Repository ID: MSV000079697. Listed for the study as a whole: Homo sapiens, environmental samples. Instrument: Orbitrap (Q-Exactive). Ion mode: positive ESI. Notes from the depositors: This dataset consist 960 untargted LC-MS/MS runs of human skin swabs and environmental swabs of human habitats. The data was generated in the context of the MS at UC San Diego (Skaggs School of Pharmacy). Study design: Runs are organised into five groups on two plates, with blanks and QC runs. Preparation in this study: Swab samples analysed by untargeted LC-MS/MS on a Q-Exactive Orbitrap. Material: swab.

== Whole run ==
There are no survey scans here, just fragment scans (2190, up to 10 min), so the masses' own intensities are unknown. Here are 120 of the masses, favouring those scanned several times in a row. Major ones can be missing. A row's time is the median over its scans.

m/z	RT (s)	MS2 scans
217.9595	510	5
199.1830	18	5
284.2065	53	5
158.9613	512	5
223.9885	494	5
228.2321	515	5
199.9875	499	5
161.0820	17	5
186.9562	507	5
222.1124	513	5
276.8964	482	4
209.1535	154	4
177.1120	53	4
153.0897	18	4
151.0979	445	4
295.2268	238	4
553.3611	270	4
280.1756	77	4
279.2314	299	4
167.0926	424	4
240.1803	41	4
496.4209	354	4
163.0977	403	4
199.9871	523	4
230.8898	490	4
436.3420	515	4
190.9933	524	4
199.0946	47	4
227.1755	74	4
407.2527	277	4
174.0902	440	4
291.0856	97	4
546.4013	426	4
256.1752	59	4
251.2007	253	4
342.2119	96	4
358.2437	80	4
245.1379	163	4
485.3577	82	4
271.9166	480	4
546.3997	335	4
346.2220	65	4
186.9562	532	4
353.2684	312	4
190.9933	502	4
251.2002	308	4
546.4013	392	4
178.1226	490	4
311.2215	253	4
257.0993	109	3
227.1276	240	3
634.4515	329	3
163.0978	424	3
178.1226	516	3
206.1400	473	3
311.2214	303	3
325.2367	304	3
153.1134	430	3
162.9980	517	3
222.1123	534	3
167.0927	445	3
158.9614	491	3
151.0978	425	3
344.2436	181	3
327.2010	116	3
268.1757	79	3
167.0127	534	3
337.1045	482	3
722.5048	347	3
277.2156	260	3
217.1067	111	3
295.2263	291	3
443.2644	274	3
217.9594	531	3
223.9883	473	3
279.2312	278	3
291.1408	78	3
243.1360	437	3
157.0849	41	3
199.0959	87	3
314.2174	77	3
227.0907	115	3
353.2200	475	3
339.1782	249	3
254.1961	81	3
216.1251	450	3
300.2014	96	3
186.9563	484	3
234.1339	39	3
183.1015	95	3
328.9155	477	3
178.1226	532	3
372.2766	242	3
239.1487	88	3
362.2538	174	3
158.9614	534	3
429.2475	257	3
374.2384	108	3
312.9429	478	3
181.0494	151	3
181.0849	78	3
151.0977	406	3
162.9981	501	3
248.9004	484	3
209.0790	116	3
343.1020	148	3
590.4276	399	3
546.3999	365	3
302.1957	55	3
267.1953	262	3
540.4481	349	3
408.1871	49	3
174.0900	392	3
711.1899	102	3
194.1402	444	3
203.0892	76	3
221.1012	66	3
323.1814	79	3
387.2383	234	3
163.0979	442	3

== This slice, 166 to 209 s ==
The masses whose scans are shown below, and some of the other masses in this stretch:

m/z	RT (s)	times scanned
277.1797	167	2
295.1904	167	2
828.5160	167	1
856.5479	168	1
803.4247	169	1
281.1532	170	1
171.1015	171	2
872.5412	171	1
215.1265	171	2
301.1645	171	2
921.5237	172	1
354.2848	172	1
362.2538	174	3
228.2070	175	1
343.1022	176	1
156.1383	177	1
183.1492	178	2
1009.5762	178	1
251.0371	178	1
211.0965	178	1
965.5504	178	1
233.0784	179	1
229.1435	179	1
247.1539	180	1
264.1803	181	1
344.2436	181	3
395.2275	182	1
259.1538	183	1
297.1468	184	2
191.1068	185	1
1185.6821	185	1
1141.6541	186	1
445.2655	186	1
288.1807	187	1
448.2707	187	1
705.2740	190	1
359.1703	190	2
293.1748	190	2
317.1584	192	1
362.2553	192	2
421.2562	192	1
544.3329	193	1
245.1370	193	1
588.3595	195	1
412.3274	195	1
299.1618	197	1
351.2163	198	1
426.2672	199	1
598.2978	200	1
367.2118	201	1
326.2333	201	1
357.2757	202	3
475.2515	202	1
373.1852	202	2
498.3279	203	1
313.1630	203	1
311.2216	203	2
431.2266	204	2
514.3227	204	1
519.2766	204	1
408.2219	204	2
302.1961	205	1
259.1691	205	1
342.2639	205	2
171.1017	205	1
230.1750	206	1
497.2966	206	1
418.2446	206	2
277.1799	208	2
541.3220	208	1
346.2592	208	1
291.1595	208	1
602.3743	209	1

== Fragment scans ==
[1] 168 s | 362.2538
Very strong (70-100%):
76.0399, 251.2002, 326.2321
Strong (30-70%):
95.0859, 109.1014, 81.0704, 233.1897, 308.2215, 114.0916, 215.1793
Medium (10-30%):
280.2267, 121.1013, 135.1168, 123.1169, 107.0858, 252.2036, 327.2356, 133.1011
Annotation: Likely formula C18H35NO6 ([M+H]+, ion C18H36NO6+). Confidence 0.98. Likely class: Carboxylic acids and derivatives.
Annotated peaks: 76.0399: C2H6NO2+; 81.0704: C6H9+; 95.0859: C7H11+; 107.0858: C8H11+; 109.1014: C8H13+; 114.0916: C6H12NO+; 121.1013: C9H13+; 123.1169: C9H15+; 135.1168: C10H15+; 215.1793: C16H23+; 233.1897: C16H25O+; 251.2002: C16H27O2+; 280.2267: C17H30NO2+; 308.2215: C18H30NO3+ (3 H2O lost); 326.2321: C18H32NO4+ (2 H2O lost)
Chance of each structure for C18H35NO6 [M+H]+: O=C(O)CNC(=O)CCCCCCCC(O)C(O)CCCCCCO (in silico) (0.16); other (0.84)

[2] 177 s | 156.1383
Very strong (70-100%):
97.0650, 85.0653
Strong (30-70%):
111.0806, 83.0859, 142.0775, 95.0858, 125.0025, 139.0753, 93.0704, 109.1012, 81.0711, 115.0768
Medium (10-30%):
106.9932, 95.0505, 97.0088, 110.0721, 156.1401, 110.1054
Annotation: The ion is C9H18NO+. Confidence 1.00.
Annotated peaks: 83.0859: C6H11+ (C3H7NO lost); 85.0653: C5H9O+ (C4H9N lost); 93.0704: C7H9+; 95.0858: C7H11+ (C2H7NO lost); 97.0650: C6H9O+ (C3H9N lost); 109.1012: C8H13+ (CH5NO lost); 111.0806: C7H11O+ (C2H7N lost); 156.1401: precursor

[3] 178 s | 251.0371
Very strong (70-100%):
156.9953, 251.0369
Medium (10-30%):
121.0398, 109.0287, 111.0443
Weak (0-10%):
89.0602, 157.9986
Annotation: Tentative: Bisphenol S (C12H10O4S, [M+H]+), c1cc(S(=O)(=O)c2ccc(O)cc2)ccc1O, or a close isomer. Belongs to Benzene and substituted derivatives.
Annotated peaks: 109.0287: C6H5O2+ (C6H6O2S lost); 111.0443: C6H7O2+ (C6H4O2S lost); 156.9953: C6H5O3S+ (C6H6O lost); 251.0369: precursor

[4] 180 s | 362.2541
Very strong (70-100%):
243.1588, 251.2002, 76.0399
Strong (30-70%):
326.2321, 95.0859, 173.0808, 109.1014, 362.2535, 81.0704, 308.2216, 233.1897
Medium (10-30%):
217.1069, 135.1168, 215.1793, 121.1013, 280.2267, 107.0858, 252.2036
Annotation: Likely formula C18H35NO6 ([M+H]+, ion C18H36NO6+). Confidence 0.96. Likely class: Carboxylic acids and derivatives.
Annotated peaks: 76.0399: C2H6NO2+; 81.0704: C6H9+; 95.0859: C7H11+; 107.0858: C8H11+; 109.1014: C8H13+; 121.1013: C9H13+; 135.1168: C10H15+; 173.0808: C8H13O4+ (C10H23NO2 lost); 215.1793: C16H23+; 217.1069: C10H17O5+ (C8H19NO lost); 233.1897: C16H25O+; 243.1588: C13H23O4+ (C5H13NO2 lost); 251.2002: C16H27O2+; 280.2267: C17H30NO2+; 308.2216: C18H30NO3+ (3 H2O lost); 326.2321: C18H32NO4+ (2 H2O lost); 362.2535: precursor
Chance of each structure for C18H35NO6 [M+H]+: O=C(O)CNC(=O)CCCCCCCC(O)C(O)CCCCCCO (in silico) (0.18); other (0.82)

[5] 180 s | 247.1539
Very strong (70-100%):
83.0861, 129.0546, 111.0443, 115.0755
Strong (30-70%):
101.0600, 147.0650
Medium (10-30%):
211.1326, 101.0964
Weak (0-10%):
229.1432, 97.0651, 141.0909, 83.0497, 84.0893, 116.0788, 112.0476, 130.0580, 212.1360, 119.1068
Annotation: Likely formula C12H22O5 ([M+H]+, ion C12H23O5+). Confidence 0.98.
Annotated peaks: 83.0497: C5H7O+ (C7H16O4 lost); 83.0861: C6H11+ (C6H12O5 lost); 97.0651: C6H9O+ (C6H14O4 lost); 101.0600: C5H9O2+ (C7H14O3 lost); 101.0964: C6H13O+ (C6H10O4 lost); 111.0443: C6H7O2+; 115.0755: C6H11O2+ (C6H12O3 lost); 119.1068: C6H15O2+ (C6H8O3 lost); 129.0546: C6H9O3+ (C6H14O2 lost); 141.0909: C8H13O2+ (C4H10O3 lost); 147.0650: C6H11O4+ (C6H12O lost); 211.1326: C12H19O3+ (2 H2O lost); 229.1432: C12H21O4+ (H2O lost)
Chance of each structure for C12H22O5 [M+H]+: 6-(6-hydroxyhexoxy)-6-oxohexanoic acid, O=C(O)CCCCC(=O)OCCCCCCO (in silico) (0.06); 6-(3-hydroxyhexoxy)-6-oxohexanoic acid, CCCC(O)CCOC(=O)CCCCC(=O)O (0.06); 6-(4-hydroxyhexoxy)-6-oxohexanoic acid, CCC(O)CCCOC(=O)CCCCC(=O)O (0.04); 6-(2-hydroxyhexoxy)-6-oxohexanoic acid, CCCCC(O)COC(=O)CCCCC(=O)O (0.04); other (0.80)

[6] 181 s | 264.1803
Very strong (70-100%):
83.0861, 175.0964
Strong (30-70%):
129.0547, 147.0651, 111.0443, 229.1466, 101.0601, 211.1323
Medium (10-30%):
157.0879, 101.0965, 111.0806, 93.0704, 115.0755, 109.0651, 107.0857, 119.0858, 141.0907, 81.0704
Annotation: Elutes with scan 5, and together they fit one molecule, C12H22O5, as [M+H]+ there and [M+NH4]+ here. That would make the ion C12H26NO5+.
Annotated peaks: 81.0704: C6H9+; 83.0861: C6H11+ (C6H15NO5 lost); 93.0704: C7H9+; 101.0601: C5H9O2+ (C7H17NO3 lost); 101.0965: C6H13O+ (C6H13NO4 lost); 107.0857: C8H11+; 109.0651: C7H9O+; 111.0443: C6H7O2+; 111.0806: C7H11O+; 115.0755: C6H11O2+ (C6H15NO3 lost); 119.0858: C9H11+; 129.0547: C6H9O3+; 141.0907: C8H13O2+; 147.0651: C6H11O4+ (C6H15NO lost); 175.0964: C8H15O4+ (C4H11NO lost); 211.1323: C12H19O3+ (2 H2O + NH3 lost)

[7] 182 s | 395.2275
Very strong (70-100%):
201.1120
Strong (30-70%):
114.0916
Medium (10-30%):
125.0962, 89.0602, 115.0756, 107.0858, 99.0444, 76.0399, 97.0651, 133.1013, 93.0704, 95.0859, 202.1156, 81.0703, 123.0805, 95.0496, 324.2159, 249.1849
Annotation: Tentative formulas, best first: C19H31N4O5+ 0.50. Top candidate: [M+H]+ of C19H30N4O5. Under C19H31N4O5+: fragments: 249.1849 C16H25O2+, 201.1120 C10H17O4+, 125.0962 C8H13O+, 123.0805 C8H11O+, 115.0756 C6H11O2+, 114.0916 C6H12NO+, 107.0858 C8H11+, 99.0444 C5H7O2+, 97.0651 C6H9O+, 95.0859 C7H11+, 95.0496 C6H7O+, 93.0704 C7H9+, 81.0703 C6H9+, 76.0399 C2H6NO2+.

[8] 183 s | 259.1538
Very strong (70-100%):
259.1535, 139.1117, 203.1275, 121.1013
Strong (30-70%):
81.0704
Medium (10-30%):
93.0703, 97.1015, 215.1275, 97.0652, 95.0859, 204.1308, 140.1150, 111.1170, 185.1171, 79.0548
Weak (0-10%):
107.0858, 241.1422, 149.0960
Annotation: Ion formula probably C13H23O5+. Confidence 0.88.
Annotated peaks: 79.0548: C6H7+ (C7H16O5 lost); 81.0704: C6H9+ (C7H14O5 lost); 93.0703: C7H9+ (C6H14O5 lost); 95.0859: C7H11+ (C6H12O5 lost); 97.0652: C6H9O+ (C7H14O4 lost); 97.1015: C7H13+ (C6H10O5 lost); 107.0858: C8H11+ (C5H12O5 lost); 111.1170: C8H15+ (C5H8O5 lost); 121.1013: C9H13+ (C4H10O5 lost); 139.1117: C9H15O+ (C4H8O4 lost); 149.0960: C10H13O+; 185.1171: C10H17O3+ (C3H6O2 lost); 203.1275: C10H19O4+ (C3H4O lost); 215.1275: C11H19O4+ (C2H4O lost); 259.1535: precursor

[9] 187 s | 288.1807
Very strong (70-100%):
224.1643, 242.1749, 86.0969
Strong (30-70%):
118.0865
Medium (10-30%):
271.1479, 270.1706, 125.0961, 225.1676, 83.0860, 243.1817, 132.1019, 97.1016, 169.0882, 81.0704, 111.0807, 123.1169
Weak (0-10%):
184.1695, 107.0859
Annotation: Likely formula C14H25NO5 ([M+H]+, ion C14H26NO5+). Confidence 0.97. Likely class: Carboxylic acids and derivatives.
Annotated peaks: 81.0704: C6H9+; 83.0860: C6H11+; 86.0969: C5H12N+; 97.1016: C7H13+ (C7H13NO5 lost); 107.0859: C8H11+ (C6H15NO5 lost); 111.0807: C7H11O+ (C7H15NO4 lost); 118.0865: C5H12NO2+ (C9H14O3 lost); 123.1169: C9H15+ (C5H11NO5 lost); 125.0961: C8H13O+ (C6H13NO4 lost); 132.1019: C6H14NO2+ (C8H12O3 lost); 169.0882: C12H11N+•; 184.1695: C11H22NO+ (C3H4O4 lost); 224.1643: C13H22NO2+ (CH2O2 + H2O lost); 242.1749: C13H24NO3+ (CH2O2 lost); 270.1706: C14H24NO4+ (H2O lost)

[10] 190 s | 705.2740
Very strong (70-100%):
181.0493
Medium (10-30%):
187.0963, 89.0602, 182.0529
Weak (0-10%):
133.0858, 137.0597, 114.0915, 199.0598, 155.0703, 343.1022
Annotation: The ion is C35H45O15+. Confidence 0.99. Likely class: Lignan glycosides.
Annotated peaks: 89.0602: C4H9O2+; 137.0597: C8H9O2+; 155.0703: C8H11O3+; 181.0493: C9H9O4+; 187.0963: C9H15O4+; 199.0598: C9H11O5+; 343.1022: C15H19O9+

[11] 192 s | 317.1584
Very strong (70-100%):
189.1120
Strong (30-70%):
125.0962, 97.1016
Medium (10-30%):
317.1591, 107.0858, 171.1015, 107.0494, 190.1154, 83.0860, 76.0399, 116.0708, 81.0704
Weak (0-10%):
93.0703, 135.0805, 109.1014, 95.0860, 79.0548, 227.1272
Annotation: Likely formula C15H24O7 ([M+H]+, ion C15H25O7+). Confidence 0.71.
Annotated peaks: 79.0548: C6H7+; 81.0704: C6H9+; 83.0860: C6H11+; 93.0703: C7H9+; 95.0860: C7H11+; 97.1016: C7H13+; 107.0494: C7H7O+; 107.0858: C8H11+; 109.1014: C8H13+; 125.0962: C8H13O+ (C7H12O6 lost); 135.0805: C9H11O+ (C6H14O6 lost); 171.1015: C9H15O3+ (C6H10O4 lost); 189.1120: C9H17O4+ (C6H8O3 lost); 227.1272: C12H19O4+ (C3H6O3 lost); 317.1591: precursor

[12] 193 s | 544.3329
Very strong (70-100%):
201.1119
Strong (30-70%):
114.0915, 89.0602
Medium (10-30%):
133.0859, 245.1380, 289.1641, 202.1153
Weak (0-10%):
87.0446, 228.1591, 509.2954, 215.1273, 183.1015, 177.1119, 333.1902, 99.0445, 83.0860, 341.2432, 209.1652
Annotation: The ion is C24H50NO12+. Confidence 0.99.
Annotated peaks: 83.0860: C6H11+; 87.0446: C4H7O2+; 89.0602: C4H9O2+; 99.0445: C5H7O2+; 177.1119: C8H17O4+; 183.1015: C10H15O3+; 201.1119: C10H17O4+; 215.1273: C11H19O4+; 228.1591: C12H22NO3+; 245.1380: C12H21O5+; 289.1641: C14H25O6+; 509.2954: C24H45O11+ (H2O + NH3 lost)

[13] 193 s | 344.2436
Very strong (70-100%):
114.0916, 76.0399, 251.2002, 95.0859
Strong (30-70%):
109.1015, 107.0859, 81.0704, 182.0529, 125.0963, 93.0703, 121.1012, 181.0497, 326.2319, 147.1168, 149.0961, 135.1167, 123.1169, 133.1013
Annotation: Likely formula C18H33NO5 ([M+H]+, ion C18H34NO5+). Confidence 0.88. Likely class: Carboxylic acids and derivatives.
Annotated peaks: 76.0399: C2H6NO2+; 81.0704: C6H9+; 93.0703: C7H9+; 95.0859: C7H11+; 107.0859: C8H11+; 109.1015: C8H13+; 114.0916: C6H12NO+; 121.1012: C9H13+; 123.1169: C9H15+; 125.0963: C8H13O+; 135.1167: C10H15+; 147.1168: C11H15+; 149.0961: C10H13O+; 181.0497: C9H9O4+; 251.2002: C16H27O2+ (C2H7NO3 lost); 326.2319: C18H32NO4+ (H2O lost)
Chance of each structure for C18H33NO5 [M+H]+: O=C(O)CNC(=O)CCCCCCCCC(=O)CCCCCCO (in silico) (0.13); other (0.87)

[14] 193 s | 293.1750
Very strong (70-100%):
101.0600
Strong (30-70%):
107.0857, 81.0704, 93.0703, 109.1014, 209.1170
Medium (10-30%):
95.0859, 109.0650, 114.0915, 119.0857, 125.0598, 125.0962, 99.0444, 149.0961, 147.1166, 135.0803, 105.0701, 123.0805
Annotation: The ion is C17H25O4+. Confidence 1.00.
Annotated peaks: 81.0704: C6H9+; 93.0703: C7H9+; 95.0859: C7H11+ (C10H14O4 lost); 99.0444: C5H7O2+ (C12H18O2 lost); 101.0600: C5H9O2+ (C12H16O2 lost); 105.0701: C8H9+ (C9H16O4 lost); 107.0857: C8H11+ (C9H14O4 lost); 109.0650: C7H9O+ (C10H16O3 lost); 109.1014: C8H13+ (C9H12O4 lost); 119.0857: C9H11+ (C8H14O4 lost); 123.0805: C8H11O+ (C9H14O3 lost); 125.0598: C7H9O2+ (C10H16O2 lost); 125.0962: C8H13O+ (C9H12O3 lost); 135.0803: C9H11O+ (C8H14O3 lost); 147.1166: C11H15+ (C6H10O4 lost); 149.0961: C10H13O+ (C7H12O3 lost); 209.1170: C12H17O3+ (C5H8O lost)

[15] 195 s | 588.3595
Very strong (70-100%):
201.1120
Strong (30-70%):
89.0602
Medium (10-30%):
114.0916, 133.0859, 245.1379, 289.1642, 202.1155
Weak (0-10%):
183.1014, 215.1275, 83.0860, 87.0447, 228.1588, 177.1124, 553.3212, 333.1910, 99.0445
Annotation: The ion is C26H54NO13+. Confidence 0.99. Likely class: Fatty Acyls.
Annotated peaks: 83.0860: C6H11+; 87.0447: C4H7O2+; 89.0602: C4H9O2+; 99.0445: C5H7O2+; 177.1124: C8H17O4+; 183.1014: C10H15O3+; 201.1120: C10H17O4+; 215.1275: C11H19O4+; 228.1588: C12H22NO3+; 245.1379: C12H21O5+; 289.1642: C14H25O6+; 553.3212: C26H49O12+ (H2O + NH3 lost)

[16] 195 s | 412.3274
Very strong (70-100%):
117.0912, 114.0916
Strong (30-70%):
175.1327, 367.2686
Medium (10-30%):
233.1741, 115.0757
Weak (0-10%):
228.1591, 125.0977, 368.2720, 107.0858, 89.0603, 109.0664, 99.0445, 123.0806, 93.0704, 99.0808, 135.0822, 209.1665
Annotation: Ion formula probably C20H46NO7+. Confidence 0.56.
Annotated peaks: 89.0603: C4H9O2+; 93.0704: C7H9+; 99.0445: C5H7O2+; 99.0808: C6H11O+; 107.0858: C8H11+; 115.0757: C6H11O2+; 117.0912: C6H13O2+; 123.0806: C8H11O+; 175.1327: C9H19O3+; 367.2686: C18H39O7+ (C2H7N lost)

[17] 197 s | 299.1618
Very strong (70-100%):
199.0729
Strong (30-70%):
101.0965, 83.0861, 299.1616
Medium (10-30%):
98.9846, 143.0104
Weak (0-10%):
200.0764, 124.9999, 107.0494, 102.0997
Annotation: C12H27O6P, [M+H]+: Bis(2-butoxyethyl) hydrogen phosphate or an isomer (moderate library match). CCCCOCCOP(=O)(O)OCCOCCCC.
Annotated peaks: 83.0861: C6H11+; 98.9846: H4O4P+; 101.0965: C6H13O+ (C6H15O5P lost); 143.0104: C2H8O5P+ (C10H20O lost); 199.0729: C6H16O5P+ (C6H12O lost); 299.1616: precursor

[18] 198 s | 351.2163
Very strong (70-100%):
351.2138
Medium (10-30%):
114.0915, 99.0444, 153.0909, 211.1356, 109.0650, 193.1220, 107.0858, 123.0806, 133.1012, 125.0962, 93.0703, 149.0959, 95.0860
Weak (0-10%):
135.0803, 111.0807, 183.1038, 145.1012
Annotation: Fragments with one fitting formula: 145.1012 C11H13+, 125.0962 C8H13O+, 123.0806 C8H11O+, 114.0915 C6H12NO+, 111.0807 C7H11O+, 109.0650 C7H9O+, 107.0858 C8H11+, 99.0444 C5H7O2+, 95.0860 C7H11+, 93.0703 C7H9+.

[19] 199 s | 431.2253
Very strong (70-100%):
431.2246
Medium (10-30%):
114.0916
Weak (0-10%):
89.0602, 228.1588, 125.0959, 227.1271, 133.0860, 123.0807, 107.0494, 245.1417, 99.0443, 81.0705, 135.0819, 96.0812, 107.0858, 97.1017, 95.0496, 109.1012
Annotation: Ion formula probably C19H36NaO9+. Another ion of the same compound would help confirm this.

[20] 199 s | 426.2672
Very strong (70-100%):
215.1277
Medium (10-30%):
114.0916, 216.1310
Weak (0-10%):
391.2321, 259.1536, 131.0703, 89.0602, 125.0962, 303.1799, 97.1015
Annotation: Likely formula C19H36O9 ([M+NH4]+, ion C19H40NO9+). Confidence 0.85.
Annotated peaks: 89.0602: C4H9O2+; 97.1015: C7H13+; 125.0962: C8H13O+; 131.0703: C6H11O3+; 215.1277: C11H19O4+; 391.2321: C19H35O8+ (H2O + NH3 lost)
Chance of each structure for C19H36O9 [M+NH4]+: O=C(O)CCCCCCCC(=O)OCCOCCOCCOCCOCCO (in silico) (0.16); other (0.84)

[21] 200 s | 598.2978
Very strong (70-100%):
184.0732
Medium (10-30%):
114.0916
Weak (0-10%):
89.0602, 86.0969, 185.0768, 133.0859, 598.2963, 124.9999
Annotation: Fragments with one fitting formula: 114.0916 C6H12NO+, 89.0602 C4H9O2+, 86.0969 C5H12N+.

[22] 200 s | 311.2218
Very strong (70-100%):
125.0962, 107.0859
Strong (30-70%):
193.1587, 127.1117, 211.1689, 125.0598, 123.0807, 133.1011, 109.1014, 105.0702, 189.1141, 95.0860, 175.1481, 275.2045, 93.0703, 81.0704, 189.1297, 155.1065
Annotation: The ion is C18H31O4+. Confidence 1.00.
Annotated peaks: 81.0704: C6H9+; 93.0703: C7H9+; 95.0860: C7H11+; 105.0702: C8H9+; 107.0859: C8H11+; 109.1014: C8H13+; 123.0807: C8H11O+ (C10H20O3 lost); 125.0598: C7H9O2+ (C11H22O2 lost); 125.0962: C8H13O+ (C10H18O3 lost); 127.1117: C8H15O+ (C10H16O3 lost); 155.1065: C9H15O2+ (C9H16O2 lost); 175.1481: C13H19+ (C5H12O4 lost); 193.1587: C13H21O+ (C5H10O3 lost); 211.1689: C13H23O2+ (C5H8O2 lost)

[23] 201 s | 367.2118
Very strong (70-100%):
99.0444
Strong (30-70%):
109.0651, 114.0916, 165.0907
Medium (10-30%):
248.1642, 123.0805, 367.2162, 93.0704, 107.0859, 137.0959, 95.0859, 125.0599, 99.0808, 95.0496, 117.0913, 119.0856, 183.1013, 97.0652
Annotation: Ion formula probably C20H31O6+. A better scan would help confirm this. Confidence 0.86.
Annotated peaks: 93.0704: C7H9+; 95.0496: C6H7O+; 95.0859: C7H11+; 97.0652: C6H9O+; 99.0444: C5H7O2+; 99.0808: C6H11O+; 107.0859: C8H11+; 109.0651: C7H9O+; 117.0913: C6H13O2+; 119.0856: C9H11+; 123.0805: C8H11O+; 125.0599: C7H9O2+; 137.0959: C9H13O+; 165.0907: C10H13O2+; 183.1013: C10H15O3+ (C10H16O3 lost); 367.2162: precursor

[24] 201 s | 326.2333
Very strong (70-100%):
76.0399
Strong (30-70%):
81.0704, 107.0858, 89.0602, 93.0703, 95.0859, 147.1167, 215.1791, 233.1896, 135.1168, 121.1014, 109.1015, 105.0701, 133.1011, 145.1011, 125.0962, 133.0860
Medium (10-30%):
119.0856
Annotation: Tentatively the lipid FA 16:2;O amide of glycine (C18H31NO4, [M+H]+). Confidence 0.69.
Annotated peaks: 76.0399: C2H6NO2+; 81.0704: C6H9+; 93.0703: C7H9+; 95.0859: C7H11+; 105.0701: C8H9+; 107.0858: C8H11+; 109.1015: C8H13+; 119.0856: C9H11+; 121.1014: C9H13+; 125.0962: C8H13O+; 135.1168: C10H15+ (C8H17NO4 lost); 145.1011: C11H13+; 147.1167: C11H15+ (C7H17NO4 lost); 215.1791: C16H23+; 233.1896: C16H25O+ (C2H7NO3 lost)

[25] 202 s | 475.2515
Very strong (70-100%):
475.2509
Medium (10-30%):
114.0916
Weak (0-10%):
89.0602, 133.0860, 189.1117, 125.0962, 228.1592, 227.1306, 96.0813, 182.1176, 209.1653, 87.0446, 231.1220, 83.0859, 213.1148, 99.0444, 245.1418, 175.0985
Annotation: Fragments with one fitting formula: 125.0962 C8H13O+, 114.0916 C6H12NO+, 99.0444 C5H7O2+, 96.0813 C6H10N+, 89.0602 C4H9O2+, 87.0446 C4H7O2+, 83.0859 C6H11+. Possible markers: 89.0602 (polyethylene glycol unit).

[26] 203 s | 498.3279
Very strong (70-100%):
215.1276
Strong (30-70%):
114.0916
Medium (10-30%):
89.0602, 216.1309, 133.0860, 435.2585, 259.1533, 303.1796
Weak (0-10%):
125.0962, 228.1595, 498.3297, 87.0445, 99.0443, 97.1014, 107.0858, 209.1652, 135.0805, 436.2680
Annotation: Fragments with one fitting formula: 125.0962 C8H13O+, 114.0916 C6H12NO+, 107.0858 C8H11+, 99.0443 C5H7O2+, 97.1014 C7H13+, 89.0602 C4H9O2+, 87.0445 C4H7O2+. Possible markers: 89.0602 (polyethylene glycol unit).

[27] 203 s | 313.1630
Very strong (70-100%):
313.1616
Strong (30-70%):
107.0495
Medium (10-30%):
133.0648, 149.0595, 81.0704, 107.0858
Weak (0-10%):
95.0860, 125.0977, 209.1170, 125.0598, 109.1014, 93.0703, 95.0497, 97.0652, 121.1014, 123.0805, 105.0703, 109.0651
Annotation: Fragments with one fitting formula: 125.0598 C7H9O2+, 123.0805 C8H11O+, 121.1014 C9H13+, 109.1014 C8H13+, 109.0651 C7H9O+, 107.0858 C8H11+, 107.0495 C7H7O+, 105.0703 C8H9+, 97.0652 C6H9O+, 95.0860 C7H11+, 95.0497 C6H7O+, 93.0703 C7H9+, 81.0704 C6H9+.

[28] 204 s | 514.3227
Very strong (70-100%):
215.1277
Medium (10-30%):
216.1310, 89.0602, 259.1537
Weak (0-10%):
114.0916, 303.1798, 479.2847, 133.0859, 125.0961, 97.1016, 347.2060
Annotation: Likely formula C23H44O11 ([M+NH4]+, ion C23H48NO11+). Confidence 0.80.
Annotated peaks: 89.0602: C4H9O2+; 97.1016: C7H13+; 125.0961: C8H13O+; 215.1277: C11H19O4+; 259.1537: C13H23O5+; 479.2847: C23H43O10+ (H2O + NH3 lost)

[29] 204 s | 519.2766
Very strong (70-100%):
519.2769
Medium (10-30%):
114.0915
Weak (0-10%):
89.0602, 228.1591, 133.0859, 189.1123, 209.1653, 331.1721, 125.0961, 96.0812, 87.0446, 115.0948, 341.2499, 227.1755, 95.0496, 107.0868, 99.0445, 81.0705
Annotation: Elutes with scan 28, and the two masses fit one molecule, C23H44O11, as [M+NH4]+ there and [M+Na]+ here. That would make the ion C23H44NaO11+.

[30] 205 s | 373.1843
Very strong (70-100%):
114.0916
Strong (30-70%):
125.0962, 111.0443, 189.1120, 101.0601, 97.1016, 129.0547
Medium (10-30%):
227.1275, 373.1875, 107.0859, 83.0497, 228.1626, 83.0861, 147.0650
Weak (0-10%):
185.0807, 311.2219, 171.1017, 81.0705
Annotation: Likely formula C18H28O8 ([M+H]+, ion C18H29O8+). A better scan would help confirm this. Confidence 0.74.
Annotated peaks: 81.0705: C6H9+; 83.0497: C5H7O+; 83.0861: C6H11+; 97.1016: C7H13+; 101.0601: C5H9O2+; 107.0859: C8H11+; 111.0443: C6H7O2+; 125.0962: C8H13O+; 129.0547: C6H9O3+; 147.0650: C6H11O4+; 171.1017: C9H15O3+; 185.0807: C9H13O4+ (C9H16O4 lost); 189.1120: C9H17O4+ (C9H12O4 lost); 227.1275: C12H19O4+ (C6H10O4 lost); 373.1875: precursor

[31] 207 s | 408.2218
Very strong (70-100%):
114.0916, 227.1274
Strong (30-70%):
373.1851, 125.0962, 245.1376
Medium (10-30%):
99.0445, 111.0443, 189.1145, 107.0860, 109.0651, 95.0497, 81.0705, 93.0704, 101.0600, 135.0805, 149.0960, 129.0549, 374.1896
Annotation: Ion formula probably C18H34NO9+. Confidence 0.78.
Annotated peaks: 81.0705: C6H9+; 93.0704: C7H9+; 95.0497: C6H7O+; 99.0445: C5H7O2+; 101.0600: C5H9O2+; 107.0860: C8H11+; 109.0651: C7H9O+; 111.0443: C6H7O2+; 125.0962: C8H13O+; 129.0549: C6H9O3+; 135.0805: C9H11O+; 149.0960: C10H13O+; 189.1145: C12H15NO+•; 227.1274: C12H19O4+ (C6H15NO5 lost); 245.1376: C12H21O5+ (C6H13NO4 lost); 373.1851: C18H29O8+ (H2O + NH3 lost)

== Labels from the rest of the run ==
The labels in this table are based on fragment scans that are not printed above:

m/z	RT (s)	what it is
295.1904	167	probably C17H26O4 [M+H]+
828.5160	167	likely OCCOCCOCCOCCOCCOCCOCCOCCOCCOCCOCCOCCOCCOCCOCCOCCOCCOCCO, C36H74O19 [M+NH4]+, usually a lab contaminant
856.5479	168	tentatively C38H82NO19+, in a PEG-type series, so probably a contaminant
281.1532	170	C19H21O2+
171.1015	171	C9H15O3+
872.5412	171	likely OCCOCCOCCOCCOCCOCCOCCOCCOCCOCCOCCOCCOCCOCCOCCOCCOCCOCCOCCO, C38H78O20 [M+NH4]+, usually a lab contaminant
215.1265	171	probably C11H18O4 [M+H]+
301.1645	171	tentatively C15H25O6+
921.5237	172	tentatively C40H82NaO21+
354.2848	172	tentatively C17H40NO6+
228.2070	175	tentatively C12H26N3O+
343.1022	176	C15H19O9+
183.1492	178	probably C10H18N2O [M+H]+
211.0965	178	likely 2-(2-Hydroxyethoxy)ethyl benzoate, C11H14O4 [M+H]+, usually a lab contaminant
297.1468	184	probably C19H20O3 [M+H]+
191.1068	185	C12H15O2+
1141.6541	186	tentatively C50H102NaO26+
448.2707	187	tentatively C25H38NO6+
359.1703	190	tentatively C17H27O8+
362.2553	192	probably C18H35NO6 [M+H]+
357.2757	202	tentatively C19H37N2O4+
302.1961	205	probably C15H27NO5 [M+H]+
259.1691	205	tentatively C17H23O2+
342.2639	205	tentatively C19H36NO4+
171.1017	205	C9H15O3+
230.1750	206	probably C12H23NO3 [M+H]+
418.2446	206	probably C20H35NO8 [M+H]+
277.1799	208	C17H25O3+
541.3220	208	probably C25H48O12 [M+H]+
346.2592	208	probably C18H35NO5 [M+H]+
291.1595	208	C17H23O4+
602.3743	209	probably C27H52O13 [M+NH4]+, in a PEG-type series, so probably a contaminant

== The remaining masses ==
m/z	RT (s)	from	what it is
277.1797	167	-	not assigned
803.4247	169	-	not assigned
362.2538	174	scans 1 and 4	probably C18H35NO6 [M+H]+
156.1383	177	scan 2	C9H18NO+
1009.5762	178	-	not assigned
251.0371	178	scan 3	tentatively Bisphenol S or an isomer, C12H10O4S [M+H]+, usually a lab contaminant
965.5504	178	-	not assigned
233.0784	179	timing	probably [M+Na]+ of the molecule that gives 211.0965 (likely 2-(2-Hydroxyethoxy)ethyl benzoate), usually a lab contaminant
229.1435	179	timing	probably [M+H-H2O]+ of the molecule that gives 247.1539 (C12H22O5)
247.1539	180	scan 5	probably C12H22O5 [M+H]+
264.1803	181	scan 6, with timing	probably [M+NH4]+ of the molecule that gives 247.1539 (C12H22O5)
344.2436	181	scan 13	probably C18H33NO5 [M+H]+
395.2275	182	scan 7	not assigned
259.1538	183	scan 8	tentatively C13H23O5+
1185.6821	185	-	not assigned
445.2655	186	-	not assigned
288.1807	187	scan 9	probably C14H25NO5 [M+H]+
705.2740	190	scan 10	C35H45O15+
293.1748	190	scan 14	C17H25O4+
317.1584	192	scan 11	probably C15H24O7 [M+H]+
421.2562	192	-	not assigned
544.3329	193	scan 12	C24H50NO12+
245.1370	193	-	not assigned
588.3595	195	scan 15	C26H54NO13+
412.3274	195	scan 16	tentatively C20H46NO7+
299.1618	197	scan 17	tentatively Bis(2-butoxyethyl) hydrogen phosphate or an isomer, C12H27O6P [M+H]+, usually a lab contaminant
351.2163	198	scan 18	not assigned
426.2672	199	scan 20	probably C19H36O9 [M+NH4]+
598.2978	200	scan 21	not assigned
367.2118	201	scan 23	tentatively C20H31O6+
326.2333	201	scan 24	tentatively FA 16:2;O amide of glycine, C18H31NO4 [M+H]+
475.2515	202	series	likely a PEG-type polymer or detergent, one of a series with steps of C2H4O
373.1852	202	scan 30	probably C18H28O8 [M+H]+
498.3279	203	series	likely a PEG-type polymer or detergent, one of a series with steps of C2H4O
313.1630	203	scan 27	not assigned
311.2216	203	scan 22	C18H31O4+
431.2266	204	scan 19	tentatively C19H36NaO9+, in a PEG-type series, so probably a contaminant
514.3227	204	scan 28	probably C23H44O11 [M+NH4]+, in a PEG-type series, so probably a contaminant
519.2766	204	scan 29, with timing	probably [M+Na]+ of the molecule that gives 514.3227 (C23H44O11), in a PEG-type series, so probably a contaminant
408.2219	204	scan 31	tentatively C18H34NO9+
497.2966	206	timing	probably [M+H]+ of the molecule that gives 514.3227 (C23H44O11), in a PEG-type series, so probably a contaminant

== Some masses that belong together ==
- At 178 s, 2 masses probably come from one molecule, likely 2-(2-Hydroxyethoxy)ethyl benzoate (C11H14O4), usually a lab contaminant: 211.0965 [M+H]+ and 233.0784 [M+Na]+.
- At 180 s, 3 masses probably come from one molecule, C12H22O5: 247.1539 [M+H]+, 264.1803 [M+NH4]+ and 229.1435 [M+H-H2O]+.
- At 204 s, 3 masses probably come from one molecule, C23H44O11, in a PEG-type series, so probably a contaminant: 514.3227 [M+NH4]+, 497.2966 [M+H]+ and 519.2766 [M+Na]+.